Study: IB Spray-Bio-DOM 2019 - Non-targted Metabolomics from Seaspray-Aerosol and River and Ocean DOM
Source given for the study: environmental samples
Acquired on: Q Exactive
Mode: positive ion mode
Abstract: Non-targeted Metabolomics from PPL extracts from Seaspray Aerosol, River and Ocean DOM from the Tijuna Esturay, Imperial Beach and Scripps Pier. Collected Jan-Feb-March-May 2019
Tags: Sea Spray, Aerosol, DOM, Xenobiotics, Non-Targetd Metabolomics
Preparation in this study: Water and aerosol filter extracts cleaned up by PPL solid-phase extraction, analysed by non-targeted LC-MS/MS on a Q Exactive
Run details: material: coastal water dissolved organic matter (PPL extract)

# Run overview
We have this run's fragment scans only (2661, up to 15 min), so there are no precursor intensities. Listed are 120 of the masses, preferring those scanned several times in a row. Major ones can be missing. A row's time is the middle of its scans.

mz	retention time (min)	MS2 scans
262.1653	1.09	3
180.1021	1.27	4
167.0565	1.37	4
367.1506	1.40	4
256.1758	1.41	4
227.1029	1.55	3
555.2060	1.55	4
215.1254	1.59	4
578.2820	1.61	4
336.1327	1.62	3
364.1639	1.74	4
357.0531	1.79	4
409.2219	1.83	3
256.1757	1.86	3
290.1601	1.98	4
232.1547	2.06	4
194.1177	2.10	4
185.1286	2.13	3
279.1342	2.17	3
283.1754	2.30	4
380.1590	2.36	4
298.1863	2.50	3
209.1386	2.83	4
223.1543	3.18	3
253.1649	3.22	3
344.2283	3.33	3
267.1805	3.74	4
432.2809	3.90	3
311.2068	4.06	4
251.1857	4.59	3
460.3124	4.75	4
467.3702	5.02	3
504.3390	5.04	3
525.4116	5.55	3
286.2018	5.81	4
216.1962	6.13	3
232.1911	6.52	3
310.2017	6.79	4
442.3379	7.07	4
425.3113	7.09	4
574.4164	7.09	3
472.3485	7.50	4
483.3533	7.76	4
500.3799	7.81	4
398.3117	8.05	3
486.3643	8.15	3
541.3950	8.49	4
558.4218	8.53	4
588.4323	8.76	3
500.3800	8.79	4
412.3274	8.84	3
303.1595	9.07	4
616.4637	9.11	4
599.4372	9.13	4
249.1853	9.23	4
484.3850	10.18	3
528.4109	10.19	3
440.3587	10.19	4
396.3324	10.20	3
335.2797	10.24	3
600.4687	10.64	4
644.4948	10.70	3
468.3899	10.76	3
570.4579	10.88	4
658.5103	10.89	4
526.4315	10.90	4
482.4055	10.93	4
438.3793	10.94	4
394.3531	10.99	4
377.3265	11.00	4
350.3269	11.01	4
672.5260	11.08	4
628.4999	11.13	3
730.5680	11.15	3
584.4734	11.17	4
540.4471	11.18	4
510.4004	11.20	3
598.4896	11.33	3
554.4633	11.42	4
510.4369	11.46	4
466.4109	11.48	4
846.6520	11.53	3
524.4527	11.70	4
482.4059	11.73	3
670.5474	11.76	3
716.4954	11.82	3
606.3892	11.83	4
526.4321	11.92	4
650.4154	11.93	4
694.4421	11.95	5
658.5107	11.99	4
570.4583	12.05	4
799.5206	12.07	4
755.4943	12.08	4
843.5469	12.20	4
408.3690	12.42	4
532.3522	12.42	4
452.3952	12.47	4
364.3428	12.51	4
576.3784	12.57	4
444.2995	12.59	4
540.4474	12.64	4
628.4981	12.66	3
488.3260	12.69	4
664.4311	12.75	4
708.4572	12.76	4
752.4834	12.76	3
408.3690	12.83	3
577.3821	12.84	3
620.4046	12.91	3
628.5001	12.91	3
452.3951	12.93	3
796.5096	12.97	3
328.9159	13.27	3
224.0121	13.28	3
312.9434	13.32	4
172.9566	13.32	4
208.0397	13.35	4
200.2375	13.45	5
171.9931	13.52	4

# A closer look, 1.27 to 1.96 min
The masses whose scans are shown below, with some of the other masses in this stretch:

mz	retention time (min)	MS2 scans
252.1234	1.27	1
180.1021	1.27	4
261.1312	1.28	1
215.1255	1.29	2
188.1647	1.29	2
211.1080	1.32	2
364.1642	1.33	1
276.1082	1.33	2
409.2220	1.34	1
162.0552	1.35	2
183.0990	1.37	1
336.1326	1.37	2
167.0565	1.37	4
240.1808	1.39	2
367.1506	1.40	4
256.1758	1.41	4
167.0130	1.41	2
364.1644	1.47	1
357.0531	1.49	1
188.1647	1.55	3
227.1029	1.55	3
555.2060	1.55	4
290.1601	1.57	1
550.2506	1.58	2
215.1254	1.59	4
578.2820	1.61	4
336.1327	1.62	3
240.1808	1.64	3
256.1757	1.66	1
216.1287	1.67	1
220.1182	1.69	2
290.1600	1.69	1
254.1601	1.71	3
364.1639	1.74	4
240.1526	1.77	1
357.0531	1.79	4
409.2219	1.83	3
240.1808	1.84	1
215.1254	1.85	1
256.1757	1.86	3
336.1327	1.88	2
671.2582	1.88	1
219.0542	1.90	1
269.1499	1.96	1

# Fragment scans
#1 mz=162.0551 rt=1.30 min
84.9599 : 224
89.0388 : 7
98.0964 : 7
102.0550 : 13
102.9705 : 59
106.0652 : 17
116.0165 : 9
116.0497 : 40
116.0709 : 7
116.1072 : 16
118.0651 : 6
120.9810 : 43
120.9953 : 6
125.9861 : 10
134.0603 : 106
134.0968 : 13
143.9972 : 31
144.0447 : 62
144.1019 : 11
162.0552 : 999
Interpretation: Best ion formula, uncertain: C9H8NO2+.

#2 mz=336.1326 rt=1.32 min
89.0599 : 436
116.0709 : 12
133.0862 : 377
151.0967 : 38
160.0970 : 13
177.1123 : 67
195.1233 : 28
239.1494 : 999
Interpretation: Tentatively O=S(=O)(O)OCCOCCOCCOCCOCCO (C10H22O9S, [M+NH4]+).
Annotated peaks: m/z 89.0599 C4H9O2+; m/z 177.1123 C8H17O4+; m/z 239.1494 C10H23O6+
Candidates for C10H22O9S [M+NH4]+, with the chance of each: O=S(=O)(O)OCCOCCOCCOCCOCCO (69%); other (31%)

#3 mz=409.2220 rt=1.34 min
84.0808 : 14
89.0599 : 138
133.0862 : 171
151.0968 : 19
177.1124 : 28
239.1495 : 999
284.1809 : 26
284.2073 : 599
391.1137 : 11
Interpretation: By mass alone: 89.0599 C4H9O2+.

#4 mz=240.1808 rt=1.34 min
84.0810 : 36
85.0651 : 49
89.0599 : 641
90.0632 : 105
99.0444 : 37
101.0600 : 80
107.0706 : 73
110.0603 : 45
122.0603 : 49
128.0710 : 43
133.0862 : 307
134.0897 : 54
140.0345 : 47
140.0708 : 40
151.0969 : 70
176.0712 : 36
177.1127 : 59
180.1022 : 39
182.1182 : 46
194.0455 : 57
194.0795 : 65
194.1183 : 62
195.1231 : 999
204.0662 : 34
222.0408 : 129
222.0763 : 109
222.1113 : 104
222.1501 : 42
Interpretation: Likely formula C10H22O5 ([M+NH4]+, ion C10H26NO5+).
Annotated peaks: m/z 85.0651 C5H9O+; m/z 89.0599 C4H9O2+; m/z 101.0600 C5H9O2+; m/z 107.0706 C4H11O3+; m/z 151.0969 C6H15O4+; m/z 177.1127 C8H17O4+; m/z 195.1231 C8H19O5+
Candidates for C10H22O5 [M+NH4]+, with the chance of each: 3,6,9,12-Tetraoxatetradecan-1-ol, CCOCCOCCOCCOCCO (43%); other (57%)

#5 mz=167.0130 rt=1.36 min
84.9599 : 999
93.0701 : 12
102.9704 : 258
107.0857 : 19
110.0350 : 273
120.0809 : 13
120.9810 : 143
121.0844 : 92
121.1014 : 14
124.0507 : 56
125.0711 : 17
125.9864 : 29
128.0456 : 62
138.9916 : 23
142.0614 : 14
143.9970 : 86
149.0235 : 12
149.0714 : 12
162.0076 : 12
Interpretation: Likely inorganic or metal-containing ion.

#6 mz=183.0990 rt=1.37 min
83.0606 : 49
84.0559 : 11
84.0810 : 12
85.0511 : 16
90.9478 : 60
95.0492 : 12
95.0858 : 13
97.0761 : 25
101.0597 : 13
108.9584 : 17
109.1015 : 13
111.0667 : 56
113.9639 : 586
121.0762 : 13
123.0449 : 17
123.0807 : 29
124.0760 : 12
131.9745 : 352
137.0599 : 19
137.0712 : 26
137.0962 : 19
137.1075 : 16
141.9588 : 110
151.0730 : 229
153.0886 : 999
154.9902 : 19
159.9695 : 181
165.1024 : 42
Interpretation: Likely inorganic or metal-containing ion. A better scan would help confirm this.

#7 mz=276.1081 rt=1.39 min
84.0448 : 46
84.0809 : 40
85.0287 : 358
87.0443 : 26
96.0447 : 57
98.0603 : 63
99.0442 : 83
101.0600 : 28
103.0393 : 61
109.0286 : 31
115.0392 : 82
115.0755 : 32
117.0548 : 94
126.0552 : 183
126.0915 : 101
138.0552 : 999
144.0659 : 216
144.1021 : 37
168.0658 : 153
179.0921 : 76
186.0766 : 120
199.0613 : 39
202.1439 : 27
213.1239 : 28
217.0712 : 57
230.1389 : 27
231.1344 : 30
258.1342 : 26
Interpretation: The ion is C11H18NO7+. Class: Organooxygen compounds.
Annotated peaks: m/z 84.0448 C4H6NO+; m/z 84.0809 C5H10N+; m/z 85.0287 C4H5O2+; m/z 96.0447 C5H6NO+; m/z 98.0603 C5H8NO+; m/z 99.0442 C5H7O2+; m/z 103.0393 C4H7O3+; m/z 115.0392 C5H7O3+; m/z 117.0548 C5H9O3+; m/z 126.0552 C6H8NO2+; m/z 126.0915 C7H12NO+; m/z 138.0552 C7H8NO2+; m/z 144.0659 C6H10NO3+; m/z 168.0658 C8H10NO3+; m/z 179.0921 C7H15O5+; m/z 186.0766 C8H12NO4+; m/z 217.0712 C9H13O6+

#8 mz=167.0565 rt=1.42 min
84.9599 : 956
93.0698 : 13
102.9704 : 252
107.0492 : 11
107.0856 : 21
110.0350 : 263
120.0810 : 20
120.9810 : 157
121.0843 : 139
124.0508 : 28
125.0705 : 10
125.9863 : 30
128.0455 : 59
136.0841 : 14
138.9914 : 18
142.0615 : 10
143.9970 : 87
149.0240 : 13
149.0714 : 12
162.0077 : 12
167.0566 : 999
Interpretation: Best ion formula, uncertain: C6H7N4O2+. Some main peaks are unassigned, so the spectrum may be mixed.

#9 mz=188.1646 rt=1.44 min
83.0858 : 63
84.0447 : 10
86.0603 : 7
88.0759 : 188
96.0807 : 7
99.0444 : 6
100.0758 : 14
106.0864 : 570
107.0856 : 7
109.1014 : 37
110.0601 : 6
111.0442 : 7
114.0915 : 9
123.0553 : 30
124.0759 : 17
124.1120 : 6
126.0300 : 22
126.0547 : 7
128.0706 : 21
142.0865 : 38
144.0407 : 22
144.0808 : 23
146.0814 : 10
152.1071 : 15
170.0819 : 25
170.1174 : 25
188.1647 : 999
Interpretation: Tentatively Cyclohexyldiethanolamine, OCCN(CCO)C1CCCCC1 (C10H21NO2, [M+H]+). Class: Organonitrogen compounds.
Annotated peaks: m/z 83.0858 C6H11+; m/z 88.0759 C4H10NO+; m/z 106.0864 C4H12NO2+; m/z 109.1014 C8H13+; m/z 188.1647 C10H22NO2+ precursor
Candidates for C10H21NO2 [M+H]+, with the chance of each: Cyclohexyldiethanolamine, OCCN(CCO)C1CCCCC1 (68%); other (32%)

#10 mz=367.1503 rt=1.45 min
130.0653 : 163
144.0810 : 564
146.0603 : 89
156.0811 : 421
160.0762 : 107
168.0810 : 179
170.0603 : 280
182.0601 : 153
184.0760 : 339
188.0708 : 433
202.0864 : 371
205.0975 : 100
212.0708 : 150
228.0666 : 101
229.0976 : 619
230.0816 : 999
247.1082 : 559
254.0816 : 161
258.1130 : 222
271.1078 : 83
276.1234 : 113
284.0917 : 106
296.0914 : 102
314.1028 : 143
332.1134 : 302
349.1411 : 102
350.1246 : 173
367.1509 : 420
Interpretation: Best formula C17H22N2O7 as [M+H]+; not identified further.
Annotated peaks: m/z 130.0653 C9H8N+; m/z 144.0810 C10H10N+; m/z 146.0603 C9H8NO+; m/z 156.0811 C11H10N+; m/z 160.0762 C10H10NO+; m/z 168.0810 C12H10N+; m/z 170.0603 C11H8NO+; m/z 182.0601 C12H8NO+; m/z 184.0760 C12H10NO+; m/z 188.0708 C11H10NO2+; m/z 202.0864 C12H12NO2+; m/z 205.0975 C11H13N2O2+; m/z 229.0976 C13H13N2O2+; m/z 230.0816 C13H12NO3+; m/z 247.1082 C13H15N2O3+; m/z 254.0816 C15H12NO3+; m/z 258.1130 C15H16NO3+; m/z 271.1078 C15H15N2O3+; m/z 276.1234 C15H18NO4+; m/z 284.0917 C16H14NO4+; m/z 296.0914 C17H14NO4+; m/z 314.1028 C17H16NO5+; m/z 332.1134 C17H18NO6+; m/z 350.1246 C17H20NO7+; m/z 367.1509 C17H23N2O7+ precursor

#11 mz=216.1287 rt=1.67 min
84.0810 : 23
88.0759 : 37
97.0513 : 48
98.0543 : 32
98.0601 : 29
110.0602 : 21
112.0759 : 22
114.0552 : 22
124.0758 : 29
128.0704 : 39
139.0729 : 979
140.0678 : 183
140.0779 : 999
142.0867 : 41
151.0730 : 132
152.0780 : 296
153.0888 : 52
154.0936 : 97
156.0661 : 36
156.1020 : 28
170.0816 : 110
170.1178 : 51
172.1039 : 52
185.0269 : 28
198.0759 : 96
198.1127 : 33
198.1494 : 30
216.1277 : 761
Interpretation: The ion is C7H15N6O2+. What was isolated is the M+1 isotope of that ion.

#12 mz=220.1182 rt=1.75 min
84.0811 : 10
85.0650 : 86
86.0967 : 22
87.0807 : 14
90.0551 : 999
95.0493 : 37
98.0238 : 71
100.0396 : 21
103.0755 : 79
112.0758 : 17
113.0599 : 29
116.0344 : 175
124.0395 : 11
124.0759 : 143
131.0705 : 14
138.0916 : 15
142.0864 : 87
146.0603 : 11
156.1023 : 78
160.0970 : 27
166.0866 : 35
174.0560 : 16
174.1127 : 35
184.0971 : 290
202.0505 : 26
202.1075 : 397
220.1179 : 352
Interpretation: Putatively pantothenic acid (C9H17NO5, [M+H]+): CC(C)(CO)C(O)C(=O)NCCC(=O)O A positional isomer or stereoisomer could give the same spectrum.
Annotated peaks: m/z 85.0650 C5H9O+; m/z 86.0967 C5H12N+; m/z 87.0807 C5H11O+; m/z 90.0551 C3H8NO2+; m/z 95.0493 C6H7O+; m/z 98.0238 C4H4NO2+; m/z 100.0396 C4H6NO2+; m/z 103.0755 C5H11O2+; m/z 113.0599 C6H9O2+; m/z 116.0344 C4H6NO3+; m/z 124.0759 C7H10NO+; m/z 131.0705 C6H11O3+; m/z 142.0864 C7H12NO2+; m/z 156.1023 C8H14NO2+; m/z 160.0970 C7H14NO3+; m/z 166.0866 C9H12NO2+; m/z 174.1127 C8H16NO3+; m/z 184.0971 C9H14NO3+; m/z 202.1075 C9H16NO4+; m/z 220.1179 C9H18NO5+ precursor

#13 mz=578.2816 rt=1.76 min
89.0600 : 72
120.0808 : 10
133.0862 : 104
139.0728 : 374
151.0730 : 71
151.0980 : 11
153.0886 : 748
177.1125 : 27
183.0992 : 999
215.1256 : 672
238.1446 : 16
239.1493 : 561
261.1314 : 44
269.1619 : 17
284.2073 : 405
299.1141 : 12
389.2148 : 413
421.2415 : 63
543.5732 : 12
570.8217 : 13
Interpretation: By mass alone: 89.0600 C4H9O2+.

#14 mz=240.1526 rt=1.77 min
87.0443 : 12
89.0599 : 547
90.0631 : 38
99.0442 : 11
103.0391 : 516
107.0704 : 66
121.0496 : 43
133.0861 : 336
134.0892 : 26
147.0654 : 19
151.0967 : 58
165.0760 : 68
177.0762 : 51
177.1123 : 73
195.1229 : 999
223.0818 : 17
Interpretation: [M+H]+ of C10H22O6, probably pentaethylene glycol, OCCOCCOCCOCCOCCO. Class: Organooxygen compounds. What was isolated is the M+1 isotope of that ion.

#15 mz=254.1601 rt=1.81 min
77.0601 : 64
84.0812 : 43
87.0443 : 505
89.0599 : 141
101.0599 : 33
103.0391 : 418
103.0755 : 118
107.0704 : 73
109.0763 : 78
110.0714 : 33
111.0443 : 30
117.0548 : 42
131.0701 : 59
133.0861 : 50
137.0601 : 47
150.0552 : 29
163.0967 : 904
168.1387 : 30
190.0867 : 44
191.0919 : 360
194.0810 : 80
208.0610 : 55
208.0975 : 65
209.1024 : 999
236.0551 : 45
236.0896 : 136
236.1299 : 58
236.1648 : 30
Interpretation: Likely formula C10H20O6 ([M+NH4]+, ion C10H24NO6+).
Annotated peaks: m/z 77.0601 C3H9O2+; m/z 87.0443 C4H7O2+; m/z 89.0599 C4H9O2+; m/z 103.0391 C4H7O3+; m/z 103.0755 C5H11O2+; m/z 107.0704 C4H11O3+; m/z 117.0548 C5H9O3+; m/z 131.0701 C6H11O3+; m/z 137.0601 C8H9O2+; m/z 163.0967 C7H15O4+; m/z 191.0919 C8H15O5+; m/z 209.1024 C8H17O6+

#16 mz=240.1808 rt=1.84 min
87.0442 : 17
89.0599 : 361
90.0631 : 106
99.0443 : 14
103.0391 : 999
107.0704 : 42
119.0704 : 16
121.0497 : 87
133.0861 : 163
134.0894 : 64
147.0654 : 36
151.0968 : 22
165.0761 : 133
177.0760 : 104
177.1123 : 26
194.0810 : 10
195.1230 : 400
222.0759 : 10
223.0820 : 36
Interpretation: Likely formula C10H22O5 ([M+NH4]+, ion C10H26NO5+).
Annotated peaks: m/z 89.0599 C4H9O2+; m/z 103.0391 C4H7O3+; m/z 107.0704 C4H11O3+; m/z 121.0497 C4H9O4+; m/z 195.1230 C8H19O5+

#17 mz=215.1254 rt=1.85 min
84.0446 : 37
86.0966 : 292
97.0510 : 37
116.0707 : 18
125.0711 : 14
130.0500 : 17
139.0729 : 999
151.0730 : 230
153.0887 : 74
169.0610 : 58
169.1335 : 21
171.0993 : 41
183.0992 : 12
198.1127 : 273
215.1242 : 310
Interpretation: Tentatively 2-N,4-N-bis(methoxymethyl)-1,3,5-triazine-2,4,6-triamine, COCNc1nc(N)nc(NCOC)n1 or a related isomer (C7H14N6O2, [M+H]+).

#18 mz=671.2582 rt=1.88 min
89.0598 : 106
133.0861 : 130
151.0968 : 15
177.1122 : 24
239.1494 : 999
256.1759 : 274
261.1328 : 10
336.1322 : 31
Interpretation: By mass alone: 89.0598 C4H9O2+.

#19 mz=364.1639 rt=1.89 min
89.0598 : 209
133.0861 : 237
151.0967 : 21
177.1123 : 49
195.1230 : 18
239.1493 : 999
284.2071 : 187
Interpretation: Mass differences fit SO3 to 284.2071. By mass alone: 89.0598 C4H9O2+. Often a marker: 89.0598 (polyethylene glycol unit); isomers are possible.

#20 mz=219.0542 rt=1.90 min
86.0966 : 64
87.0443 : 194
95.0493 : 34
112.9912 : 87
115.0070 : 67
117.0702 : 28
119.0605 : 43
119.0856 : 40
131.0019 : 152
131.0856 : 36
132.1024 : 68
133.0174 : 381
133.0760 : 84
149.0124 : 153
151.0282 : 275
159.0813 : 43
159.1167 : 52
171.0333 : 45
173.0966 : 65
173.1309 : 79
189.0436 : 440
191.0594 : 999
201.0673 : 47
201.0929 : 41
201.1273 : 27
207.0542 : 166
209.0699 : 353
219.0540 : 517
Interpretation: Probably not a sample metabolite as such: calcium adduct ion, CaC7H15O5+.

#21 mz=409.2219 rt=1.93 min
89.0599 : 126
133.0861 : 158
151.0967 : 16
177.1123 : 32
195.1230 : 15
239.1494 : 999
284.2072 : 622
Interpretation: By mass alone: 89.0599 C4H9O2+.

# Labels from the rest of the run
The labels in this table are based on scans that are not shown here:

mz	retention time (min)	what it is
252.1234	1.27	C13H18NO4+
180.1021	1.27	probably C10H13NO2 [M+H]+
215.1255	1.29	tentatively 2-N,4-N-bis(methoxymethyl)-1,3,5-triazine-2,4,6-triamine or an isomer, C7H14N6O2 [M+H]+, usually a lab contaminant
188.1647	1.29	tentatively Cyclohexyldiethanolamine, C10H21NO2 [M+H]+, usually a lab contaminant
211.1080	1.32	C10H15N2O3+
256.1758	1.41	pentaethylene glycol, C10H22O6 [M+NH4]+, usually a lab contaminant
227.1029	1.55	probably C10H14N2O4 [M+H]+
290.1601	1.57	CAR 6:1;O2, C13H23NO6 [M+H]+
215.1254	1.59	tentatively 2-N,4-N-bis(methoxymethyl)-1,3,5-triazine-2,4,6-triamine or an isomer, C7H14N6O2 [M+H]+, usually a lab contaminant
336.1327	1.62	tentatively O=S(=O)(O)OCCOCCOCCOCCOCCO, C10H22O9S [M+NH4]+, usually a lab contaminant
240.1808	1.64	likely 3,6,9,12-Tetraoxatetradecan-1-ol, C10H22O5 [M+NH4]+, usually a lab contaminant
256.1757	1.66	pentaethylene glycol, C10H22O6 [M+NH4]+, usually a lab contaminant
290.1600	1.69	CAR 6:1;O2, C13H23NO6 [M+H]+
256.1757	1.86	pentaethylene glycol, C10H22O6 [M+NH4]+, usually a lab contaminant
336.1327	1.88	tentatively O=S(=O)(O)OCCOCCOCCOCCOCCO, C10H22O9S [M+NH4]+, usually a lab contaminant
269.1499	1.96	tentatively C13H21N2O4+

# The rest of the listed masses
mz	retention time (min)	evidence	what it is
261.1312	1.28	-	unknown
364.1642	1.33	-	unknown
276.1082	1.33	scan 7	C11H18NO7+
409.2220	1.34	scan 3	unknown
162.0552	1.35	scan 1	tentatively C9H8NO2+
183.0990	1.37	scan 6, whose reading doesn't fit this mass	unknown
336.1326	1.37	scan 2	tentatively O=S(=O)(O)OCCOCCOCCOCCOCCO, C10H22O9S [M+NH4]+, usually a lab contaminant
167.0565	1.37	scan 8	tentatively C6H7N4O2+ (the spectrum may be mixed)
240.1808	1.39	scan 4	probably C10H22O5 [M+NH4]+
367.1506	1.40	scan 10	probably C17H22N2O7 [M+H]+
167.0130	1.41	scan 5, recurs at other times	probably an inorganic or metal-containing ion (perhaps background, or a peak's tail)
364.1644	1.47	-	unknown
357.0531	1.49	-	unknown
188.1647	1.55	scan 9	tentatively Cyclohexyldiethanolamine, C10H21NO2 [M+H]+, usually a lab contaminant
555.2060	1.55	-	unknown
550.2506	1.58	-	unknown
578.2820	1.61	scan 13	unknown
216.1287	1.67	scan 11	perhaps an isotope peak of C7H15N6O2+
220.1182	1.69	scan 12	putatively pantothenic acid, C9H17NO5 [M+H]+
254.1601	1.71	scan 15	probably C10H20O6 [M+NH4]+
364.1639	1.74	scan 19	unknown
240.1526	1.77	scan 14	perhaps an isotope peak of C10H23O6+
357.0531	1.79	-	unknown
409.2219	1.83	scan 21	unknown
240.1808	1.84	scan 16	probably C10H22O5 [M+NH4]+
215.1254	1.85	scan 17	tentatively 2-N,4-N-bis(methoxymethyl)-1,3,5-triazine-2,4,6-triamine or an isomer, C7H14N6O2 [M+H]+, usually a lab contaminant
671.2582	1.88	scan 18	unknown
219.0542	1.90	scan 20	probably a calcium adduct ion